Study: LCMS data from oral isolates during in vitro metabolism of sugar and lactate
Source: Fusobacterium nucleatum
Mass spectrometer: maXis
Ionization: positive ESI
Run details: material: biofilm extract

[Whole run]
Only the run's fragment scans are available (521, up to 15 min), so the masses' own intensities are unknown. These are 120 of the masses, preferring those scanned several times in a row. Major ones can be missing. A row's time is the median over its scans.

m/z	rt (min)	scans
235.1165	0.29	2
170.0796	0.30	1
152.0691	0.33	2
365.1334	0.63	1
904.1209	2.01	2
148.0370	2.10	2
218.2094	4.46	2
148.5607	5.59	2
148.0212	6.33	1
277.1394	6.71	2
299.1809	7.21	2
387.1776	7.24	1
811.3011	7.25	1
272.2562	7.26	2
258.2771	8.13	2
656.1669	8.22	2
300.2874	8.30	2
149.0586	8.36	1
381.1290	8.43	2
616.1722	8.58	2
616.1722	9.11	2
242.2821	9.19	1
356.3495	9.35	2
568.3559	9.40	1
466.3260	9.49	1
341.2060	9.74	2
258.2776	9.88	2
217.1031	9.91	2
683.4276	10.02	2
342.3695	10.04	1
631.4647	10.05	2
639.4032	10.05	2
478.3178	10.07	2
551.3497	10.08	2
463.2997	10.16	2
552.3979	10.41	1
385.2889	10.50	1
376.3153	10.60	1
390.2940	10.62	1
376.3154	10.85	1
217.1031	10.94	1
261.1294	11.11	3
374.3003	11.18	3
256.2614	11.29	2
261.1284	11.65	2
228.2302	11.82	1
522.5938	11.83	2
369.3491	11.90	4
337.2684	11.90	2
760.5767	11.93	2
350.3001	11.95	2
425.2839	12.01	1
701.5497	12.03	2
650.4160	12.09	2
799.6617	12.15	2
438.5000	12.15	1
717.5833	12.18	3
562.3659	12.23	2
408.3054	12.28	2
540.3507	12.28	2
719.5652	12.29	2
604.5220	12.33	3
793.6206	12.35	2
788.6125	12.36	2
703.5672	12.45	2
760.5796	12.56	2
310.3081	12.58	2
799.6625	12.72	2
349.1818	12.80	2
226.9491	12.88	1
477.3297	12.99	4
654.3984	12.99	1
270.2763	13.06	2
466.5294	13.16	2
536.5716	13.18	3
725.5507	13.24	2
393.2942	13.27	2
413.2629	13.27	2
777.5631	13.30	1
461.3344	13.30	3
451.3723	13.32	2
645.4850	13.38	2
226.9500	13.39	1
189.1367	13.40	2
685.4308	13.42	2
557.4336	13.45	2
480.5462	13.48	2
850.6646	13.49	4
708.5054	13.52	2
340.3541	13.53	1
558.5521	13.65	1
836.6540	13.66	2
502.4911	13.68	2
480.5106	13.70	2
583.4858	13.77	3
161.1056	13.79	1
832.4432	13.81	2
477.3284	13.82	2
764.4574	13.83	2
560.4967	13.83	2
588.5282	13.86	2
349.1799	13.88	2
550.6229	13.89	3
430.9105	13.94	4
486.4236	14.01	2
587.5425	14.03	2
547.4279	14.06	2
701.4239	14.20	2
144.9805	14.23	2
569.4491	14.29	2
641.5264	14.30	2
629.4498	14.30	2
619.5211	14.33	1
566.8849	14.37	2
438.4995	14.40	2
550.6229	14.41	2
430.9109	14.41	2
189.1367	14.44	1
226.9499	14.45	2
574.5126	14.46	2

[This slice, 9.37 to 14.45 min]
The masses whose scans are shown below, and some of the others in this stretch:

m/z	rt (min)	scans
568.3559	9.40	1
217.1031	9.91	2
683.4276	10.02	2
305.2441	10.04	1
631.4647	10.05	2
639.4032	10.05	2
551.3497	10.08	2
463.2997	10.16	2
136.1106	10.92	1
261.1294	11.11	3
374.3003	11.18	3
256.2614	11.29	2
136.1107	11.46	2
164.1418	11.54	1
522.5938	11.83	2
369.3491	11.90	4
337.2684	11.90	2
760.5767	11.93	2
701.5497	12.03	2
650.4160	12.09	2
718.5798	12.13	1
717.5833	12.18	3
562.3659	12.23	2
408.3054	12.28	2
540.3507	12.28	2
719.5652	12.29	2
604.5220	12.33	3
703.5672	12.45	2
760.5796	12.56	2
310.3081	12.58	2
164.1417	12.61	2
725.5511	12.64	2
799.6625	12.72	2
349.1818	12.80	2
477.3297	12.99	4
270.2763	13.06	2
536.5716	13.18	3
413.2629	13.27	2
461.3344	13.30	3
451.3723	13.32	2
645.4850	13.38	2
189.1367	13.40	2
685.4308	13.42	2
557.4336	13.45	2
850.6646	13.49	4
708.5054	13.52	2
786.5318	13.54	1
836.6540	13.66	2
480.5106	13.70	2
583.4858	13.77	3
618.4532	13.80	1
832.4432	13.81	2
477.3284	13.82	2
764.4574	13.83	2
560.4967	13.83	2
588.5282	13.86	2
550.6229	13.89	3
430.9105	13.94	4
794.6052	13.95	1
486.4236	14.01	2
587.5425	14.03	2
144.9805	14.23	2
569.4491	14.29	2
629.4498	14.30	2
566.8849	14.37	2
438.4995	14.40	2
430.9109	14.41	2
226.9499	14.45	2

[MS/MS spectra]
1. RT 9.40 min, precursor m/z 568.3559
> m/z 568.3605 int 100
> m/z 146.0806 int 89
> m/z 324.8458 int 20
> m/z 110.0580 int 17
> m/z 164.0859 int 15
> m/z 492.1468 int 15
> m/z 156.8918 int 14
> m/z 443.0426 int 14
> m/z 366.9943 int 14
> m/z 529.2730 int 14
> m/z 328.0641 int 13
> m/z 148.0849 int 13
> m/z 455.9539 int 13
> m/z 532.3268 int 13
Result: Losses from the precursor: 2 H2O to 532.3268. By mass alone: 146.0806 C6H12NO3+.

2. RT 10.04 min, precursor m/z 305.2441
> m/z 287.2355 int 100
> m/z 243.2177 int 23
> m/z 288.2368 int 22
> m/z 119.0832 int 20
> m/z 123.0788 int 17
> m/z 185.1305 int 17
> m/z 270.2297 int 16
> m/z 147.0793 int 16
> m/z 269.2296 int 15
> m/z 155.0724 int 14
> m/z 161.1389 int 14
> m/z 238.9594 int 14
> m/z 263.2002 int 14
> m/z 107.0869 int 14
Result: Formula candidates: C15H33N2O4+, score 0.79. The first would be C15H32N2O4 as [M+H]+. Under C15H33N2O4+: fragments: 287.2355 C15H31N2O3+, 147.0793 C10H11O+, 123.0788 C8H11O+, 107.0869 C8H11+.

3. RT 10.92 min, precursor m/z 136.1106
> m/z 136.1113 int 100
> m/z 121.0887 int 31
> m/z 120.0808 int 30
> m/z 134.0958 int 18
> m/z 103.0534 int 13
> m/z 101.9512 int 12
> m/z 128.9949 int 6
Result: Composition C9H14N+; not identified further.
Peak formulas, by exact mass:
  136.1113 precursor
  120.0808 C8H10N+ (CH4 lost)

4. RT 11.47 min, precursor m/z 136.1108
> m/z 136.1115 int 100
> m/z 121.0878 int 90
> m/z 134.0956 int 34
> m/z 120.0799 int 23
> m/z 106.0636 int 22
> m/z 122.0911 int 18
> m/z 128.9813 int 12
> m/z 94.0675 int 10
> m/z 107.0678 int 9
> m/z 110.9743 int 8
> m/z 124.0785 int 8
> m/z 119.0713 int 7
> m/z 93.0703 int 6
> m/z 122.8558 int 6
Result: Composition C9H14N+; not identified further. Class: Pyridines and derivatives.
Peak formulas, by exact mass:
  136.1115 precursor
  120.0799 C8H10N+ (CH4 lost)
  106.0636 C7H8N+ (C2H6 lost)
  93.0703 C7H9+ (C2H5N lost)

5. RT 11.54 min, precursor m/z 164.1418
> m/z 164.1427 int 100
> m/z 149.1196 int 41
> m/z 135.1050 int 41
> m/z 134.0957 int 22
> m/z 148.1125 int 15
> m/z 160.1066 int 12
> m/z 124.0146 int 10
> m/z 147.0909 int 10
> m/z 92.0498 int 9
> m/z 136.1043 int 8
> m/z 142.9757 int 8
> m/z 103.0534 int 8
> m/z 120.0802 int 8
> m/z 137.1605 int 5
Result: Ion C11H18N+, likely [M+H]+ of C11H17N; structure open.
Peak formulas, by exact mass:
  164.1427 precursor
  148.1125 C10H14N+ (CH4 lost)
  134.0957 C9H12N+ (C2H6 lost)
  120.0802 C8H10N+ (C3H8 lost)
  92.0498 C6H6N+ (C5H12 lost)

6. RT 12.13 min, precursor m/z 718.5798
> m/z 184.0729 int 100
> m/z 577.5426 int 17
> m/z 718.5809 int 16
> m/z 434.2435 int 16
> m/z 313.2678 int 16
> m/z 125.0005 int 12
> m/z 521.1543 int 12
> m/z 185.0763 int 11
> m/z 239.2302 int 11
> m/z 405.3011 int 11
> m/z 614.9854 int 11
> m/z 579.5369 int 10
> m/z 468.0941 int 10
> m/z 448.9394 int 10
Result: [M+H]+ of PC O-32:1, C40H80NO7P (rule-based lipid annotation).
Peak formulas, by exact mass:
  718.5809 precursor
  579.5369 C37H71O4+
  184.0729 C5H15NO4P+
  125.0005 C2H6O4P+

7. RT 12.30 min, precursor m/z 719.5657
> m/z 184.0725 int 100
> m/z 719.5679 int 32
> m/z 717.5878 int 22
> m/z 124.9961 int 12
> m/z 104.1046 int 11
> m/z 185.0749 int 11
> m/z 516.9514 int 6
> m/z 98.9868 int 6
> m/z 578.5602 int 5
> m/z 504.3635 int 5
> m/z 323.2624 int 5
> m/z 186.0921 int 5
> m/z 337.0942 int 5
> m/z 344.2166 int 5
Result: Tentative composition C39H80N2O7P+. A better scan would help confirm this.
Peak formulas, by exact mass:
  719.5679 precursor
  186.0921 C12H12NO+
  184.0725 C5H15NO4P+
  124.9961 C4HN2O3+

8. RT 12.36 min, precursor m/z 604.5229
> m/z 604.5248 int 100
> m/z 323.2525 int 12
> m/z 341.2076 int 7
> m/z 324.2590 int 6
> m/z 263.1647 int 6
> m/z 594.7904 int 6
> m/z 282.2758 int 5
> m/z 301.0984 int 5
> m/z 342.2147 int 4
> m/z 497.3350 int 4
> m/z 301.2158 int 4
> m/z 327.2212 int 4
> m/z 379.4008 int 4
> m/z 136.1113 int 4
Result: Tentative composition C36H71NNaO4+. Another ion of the same compound would help confirm this.

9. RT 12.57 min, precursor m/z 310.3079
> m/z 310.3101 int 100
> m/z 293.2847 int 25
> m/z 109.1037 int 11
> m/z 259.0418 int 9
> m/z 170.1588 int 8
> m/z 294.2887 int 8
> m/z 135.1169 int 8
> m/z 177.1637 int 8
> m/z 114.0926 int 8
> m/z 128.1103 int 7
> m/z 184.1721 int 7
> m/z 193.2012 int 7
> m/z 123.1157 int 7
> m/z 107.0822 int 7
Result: Tentative composition C20H40NO+. A better scan would help confirm this.

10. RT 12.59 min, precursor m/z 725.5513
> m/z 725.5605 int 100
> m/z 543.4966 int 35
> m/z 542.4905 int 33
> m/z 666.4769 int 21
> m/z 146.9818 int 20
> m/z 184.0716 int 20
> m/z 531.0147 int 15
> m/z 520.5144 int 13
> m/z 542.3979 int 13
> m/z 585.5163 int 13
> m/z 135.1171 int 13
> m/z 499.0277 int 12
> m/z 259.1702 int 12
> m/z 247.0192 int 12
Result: Losses from the precursor: C3H9N to 666.4769. By mass alone: 135.1171 C10H15+.

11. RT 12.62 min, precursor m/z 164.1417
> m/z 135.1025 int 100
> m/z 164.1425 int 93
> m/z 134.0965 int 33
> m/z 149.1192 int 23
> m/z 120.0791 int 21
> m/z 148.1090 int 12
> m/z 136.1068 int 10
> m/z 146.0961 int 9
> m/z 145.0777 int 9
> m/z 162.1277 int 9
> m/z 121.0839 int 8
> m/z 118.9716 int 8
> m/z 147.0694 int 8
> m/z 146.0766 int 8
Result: Ion C11H18N+, likely [M+H]+ of C11H17N; structure open.
Peak formulas, by exact mass:
  164.1425 precursor
  134.0965 C9H12N+ (C2H6 lost)
  120.0791 C8H10N+ (C3H8 lost)

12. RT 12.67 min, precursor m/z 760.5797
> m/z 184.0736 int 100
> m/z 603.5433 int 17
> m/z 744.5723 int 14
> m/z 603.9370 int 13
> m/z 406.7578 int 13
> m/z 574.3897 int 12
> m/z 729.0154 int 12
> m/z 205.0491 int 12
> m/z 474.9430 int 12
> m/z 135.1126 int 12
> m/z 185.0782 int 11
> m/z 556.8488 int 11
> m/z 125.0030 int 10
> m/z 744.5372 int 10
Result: Tentatively the lipid PC 34:1 (C42H82NO8P, [M+H]+). A better scan would help confirm this.
Peak formulas, by exact mass:
  603.5433 C36H76O4P+
  574.3897 C30H57NO7P+

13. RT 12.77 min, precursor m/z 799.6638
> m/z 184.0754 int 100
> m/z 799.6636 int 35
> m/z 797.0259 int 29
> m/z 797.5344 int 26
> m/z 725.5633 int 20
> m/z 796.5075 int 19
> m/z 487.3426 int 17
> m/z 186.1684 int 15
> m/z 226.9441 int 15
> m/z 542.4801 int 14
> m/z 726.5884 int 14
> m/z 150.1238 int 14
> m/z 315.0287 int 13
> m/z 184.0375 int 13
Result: Tentative composition C46H92N2O6P+. A better scan would help confirm this.

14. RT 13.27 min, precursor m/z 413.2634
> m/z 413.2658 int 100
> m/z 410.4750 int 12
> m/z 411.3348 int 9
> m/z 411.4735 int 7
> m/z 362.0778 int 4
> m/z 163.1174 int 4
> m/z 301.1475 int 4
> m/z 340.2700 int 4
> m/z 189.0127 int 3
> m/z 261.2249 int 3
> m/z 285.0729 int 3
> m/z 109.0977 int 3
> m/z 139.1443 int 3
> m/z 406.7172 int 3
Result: Tentative composition C24H38NaO4+. A better scan would help confirm this.

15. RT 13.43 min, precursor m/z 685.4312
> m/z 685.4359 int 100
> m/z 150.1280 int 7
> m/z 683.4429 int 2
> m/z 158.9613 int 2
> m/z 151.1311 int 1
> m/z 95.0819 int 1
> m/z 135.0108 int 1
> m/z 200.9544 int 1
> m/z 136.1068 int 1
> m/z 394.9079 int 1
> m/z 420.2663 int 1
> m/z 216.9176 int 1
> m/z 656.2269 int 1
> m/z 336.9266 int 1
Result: Tentative composition C42H63NaO4P+. Another ion of the same compound would help confirm this.

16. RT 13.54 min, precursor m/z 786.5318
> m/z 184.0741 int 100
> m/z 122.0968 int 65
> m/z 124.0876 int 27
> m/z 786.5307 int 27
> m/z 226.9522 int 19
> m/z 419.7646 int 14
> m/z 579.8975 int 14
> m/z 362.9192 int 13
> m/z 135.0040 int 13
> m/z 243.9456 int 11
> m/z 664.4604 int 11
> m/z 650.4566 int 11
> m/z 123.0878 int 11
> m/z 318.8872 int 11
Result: Tentative composition C42H77NO10P+.
Peak formulas, by exact mass:
  786.5307 precursor
  243.9456 C3H3NO10P+
  122.0968 C8H12N+

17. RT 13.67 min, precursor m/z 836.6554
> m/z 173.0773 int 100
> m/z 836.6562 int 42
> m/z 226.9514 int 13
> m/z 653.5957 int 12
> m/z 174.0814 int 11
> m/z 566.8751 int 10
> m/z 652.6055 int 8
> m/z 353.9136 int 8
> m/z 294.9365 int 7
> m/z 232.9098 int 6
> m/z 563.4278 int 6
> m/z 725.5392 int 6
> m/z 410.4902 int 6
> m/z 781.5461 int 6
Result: Tentatively the lipid HexCer 41:1;O3 (C47H91NO9, [M+Na]+). Another ion of the same compound would help confirm this.
Peak formulas, by exact mass:
  836.6562 precursor
  563.4278 C32H60NaO6+
  173.0773 C6H14NaO4+

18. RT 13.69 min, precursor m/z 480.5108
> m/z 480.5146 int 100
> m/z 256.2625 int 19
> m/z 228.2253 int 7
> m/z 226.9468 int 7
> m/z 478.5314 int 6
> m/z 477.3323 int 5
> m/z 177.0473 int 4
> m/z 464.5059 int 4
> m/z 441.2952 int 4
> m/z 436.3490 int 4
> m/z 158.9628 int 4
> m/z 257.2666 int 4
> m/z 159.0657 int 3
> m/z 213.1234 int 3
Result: Tentative composition C32H66NO+. A better scan would help confirm this.

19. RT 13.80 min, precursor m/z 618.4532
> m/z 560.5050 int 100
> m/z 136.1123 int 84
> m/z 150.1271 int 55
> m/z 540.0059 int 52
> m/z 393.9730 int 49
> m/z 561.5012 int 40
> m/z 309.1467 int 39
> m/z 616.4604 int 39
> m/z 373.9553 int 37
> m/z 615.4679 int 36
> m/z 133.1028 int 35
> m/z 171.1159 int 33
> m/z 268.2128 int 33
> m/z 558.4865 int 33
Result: Tentative composition C33H65NO7P+. Another ion of the same compound would help confirm this.

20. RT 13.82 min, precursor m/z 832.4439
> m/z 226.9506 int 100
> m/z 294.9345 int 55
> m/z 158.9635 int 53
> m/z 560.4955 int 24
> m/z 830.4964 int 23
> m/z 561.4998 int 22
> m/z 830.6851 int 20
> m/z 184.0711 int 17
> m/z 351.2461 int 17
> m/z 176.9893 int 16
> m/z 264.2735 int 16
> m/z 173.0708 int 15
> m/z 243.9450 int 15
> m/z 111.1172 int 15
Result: By mass alone: 111.1172 C8H15+.

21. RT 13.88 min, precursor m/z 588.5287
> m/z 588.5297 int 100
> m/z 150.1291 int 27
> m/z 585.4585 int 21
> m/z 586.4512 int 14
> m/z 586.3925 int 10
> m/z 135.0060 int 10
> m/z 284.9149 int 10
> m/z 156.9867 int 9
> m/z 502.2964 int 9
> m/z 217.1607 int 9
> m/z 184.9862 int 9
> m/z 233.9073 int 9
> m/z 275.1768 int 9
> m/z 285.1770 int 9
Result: Tentative composition C36H71NNaO3+. Another ion of the same compound would help confirm this.

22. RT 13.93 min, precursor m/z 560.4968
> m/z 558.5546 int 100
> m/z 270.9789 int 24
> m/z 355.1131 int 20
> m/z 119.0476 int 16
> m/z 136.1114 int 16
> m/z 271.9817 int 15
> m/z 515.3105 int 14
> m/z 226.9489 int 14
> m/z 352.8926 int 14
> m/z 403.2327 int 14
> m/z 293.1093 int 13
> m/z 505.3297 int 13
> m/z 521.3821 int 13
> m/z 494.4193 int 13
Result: Tentative composition C34H67NNaO3+. Another ion of the same compound would help confirm this. Much of the strong signal is not assigned to this ion.

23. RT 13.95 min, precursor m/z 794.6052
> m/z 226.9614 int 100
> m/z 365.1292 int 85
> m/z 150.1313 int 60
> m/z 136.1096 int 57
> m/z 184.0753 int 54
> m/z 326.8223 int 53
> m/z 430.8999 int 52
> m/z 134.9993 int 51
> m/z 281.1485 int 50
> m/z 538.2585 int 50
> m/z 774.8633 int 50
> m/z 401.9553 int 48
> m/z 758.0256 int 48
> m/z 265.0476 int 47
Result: Lipid: PC O-38:5 (C46H84NO7P, [M+H]+).
Peak formulas, by exact mass:
  281.1485 C12H26O5P+
  184.0753 C12H10NO+

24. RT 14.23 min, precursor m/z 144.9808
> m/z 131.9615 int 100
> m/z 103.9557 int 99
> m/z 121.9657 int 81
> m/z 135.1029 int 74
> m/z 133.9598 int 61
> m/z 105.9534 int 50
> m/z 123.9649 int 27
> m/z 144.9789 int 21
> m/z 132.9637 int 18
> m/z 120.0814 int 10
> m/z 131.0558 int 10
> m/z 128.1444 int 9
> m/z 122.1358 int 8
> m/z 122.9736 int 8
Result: Likely inorganic or metal-containing ion.

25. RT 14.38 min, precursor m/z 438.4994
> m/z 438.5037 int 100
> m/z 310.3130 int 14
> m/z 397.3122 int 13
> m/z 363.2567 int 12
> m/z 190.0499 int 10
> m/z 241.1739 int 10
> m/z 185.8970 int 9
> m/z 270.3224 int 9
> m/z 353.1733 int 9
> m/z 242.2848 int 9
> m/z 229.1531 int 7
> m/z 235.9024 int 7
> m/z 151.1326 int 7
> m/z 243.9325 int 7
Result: Tentative composition C30H64N+. A better scan would help confirm this.

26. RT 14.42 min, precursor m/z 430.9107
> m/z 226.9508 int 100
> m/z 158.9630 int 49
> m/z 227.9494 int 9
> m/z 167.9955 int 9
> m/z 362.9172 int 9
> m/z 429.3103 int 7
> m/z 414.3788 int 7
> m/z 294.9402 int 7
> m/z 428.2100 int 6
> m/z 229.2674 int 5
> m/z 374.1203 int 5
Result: Likely salt cluster ion.

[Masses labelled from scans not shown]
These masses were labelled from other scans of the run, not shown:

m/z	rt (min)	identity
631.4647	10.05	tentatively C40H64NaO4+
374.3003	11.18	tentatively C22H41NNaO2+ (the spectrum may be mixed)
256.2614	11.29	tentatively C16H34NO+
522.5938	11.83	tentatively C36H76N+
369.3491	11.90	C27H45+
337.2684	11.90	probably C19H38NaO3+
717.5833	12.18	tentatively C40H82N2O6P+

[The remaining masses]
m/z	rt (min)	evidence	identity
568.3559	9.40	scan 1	unknown
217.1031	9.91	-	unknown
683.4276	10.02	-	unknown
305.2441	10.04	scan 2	unknown
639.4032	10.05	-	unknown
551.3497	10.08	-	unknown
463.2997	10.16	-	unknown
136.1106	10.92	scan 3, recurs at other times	C9H14N+ (perhaps background, or a peak's tail)
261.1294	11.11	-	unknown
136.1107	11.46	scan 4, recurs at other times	C9H14N+ (perhaps background, or a peak's tail)
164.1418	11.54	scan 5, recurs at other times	probably C11H17N [M+H]+ (perhaps background, or a peak's tail)
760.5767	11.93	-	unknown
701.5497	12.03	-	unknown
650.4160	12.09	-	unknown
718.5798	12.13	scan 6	PC O-32:1, C40H80NO7P [M+H]+
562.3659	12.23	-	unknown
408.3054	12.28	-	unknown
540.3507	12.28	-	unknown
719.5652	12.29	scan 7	tentatively C39H80N2O7P+
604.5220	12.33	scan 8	tentatively C36H71NNaO4+
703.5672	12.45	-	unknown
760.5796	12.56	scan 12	tentatively PC 34:1, C42H82NO8P [M+H]+
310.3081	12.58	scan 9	tentatively C20H40NO+
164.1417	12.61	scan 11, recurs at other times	probably C11H17N [M+H]+ (perhaps background, or a peak's tail)
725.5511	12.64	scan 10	unknown
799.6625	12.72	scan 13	tentatively C46H92N2O6P+
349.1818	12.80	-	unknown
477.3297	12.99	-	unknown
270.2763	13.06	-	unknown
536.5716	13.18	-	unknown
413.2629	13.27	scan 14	tentatively C24H38NaO4+
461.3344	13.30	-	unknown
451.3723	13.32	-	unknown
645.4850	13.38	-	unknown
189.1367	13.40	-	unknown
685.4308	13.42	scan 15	tentatively C42H63NaO4P+
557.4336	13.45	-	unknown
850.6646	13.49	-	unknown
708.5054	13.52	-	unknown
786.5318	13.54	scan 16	tentatively C42H77NO10P+
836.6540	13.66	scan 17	tentatively HexCer 41:1;O3, C47H91NO9 [M+Na]+
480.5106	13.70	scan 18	tentatively C32H66NO+
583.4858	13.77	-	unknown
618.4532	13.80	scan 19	tentatively C33H65NO7P+
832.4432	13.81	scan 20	unknown
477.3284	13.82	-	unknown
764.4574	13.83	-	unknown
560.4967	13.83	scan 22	tentatively C34H67NNaO3+ (the spectrum may be mixed)
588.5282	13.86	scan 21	tentatively C36H71NNaO3+
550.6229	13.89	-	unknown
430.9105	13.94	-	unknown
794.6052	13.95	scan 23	PC O-38:5, C46H84NO7P [M+H]+
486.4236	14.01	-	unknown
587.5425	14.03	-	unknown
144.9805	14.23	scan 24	probably an inorganic or metal-containing ion
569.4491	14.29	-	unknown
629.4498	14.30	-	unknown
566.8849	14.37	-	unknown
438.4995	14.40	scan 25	tentatively C30H64N+
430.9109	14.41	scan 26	probably a salt cluster ion
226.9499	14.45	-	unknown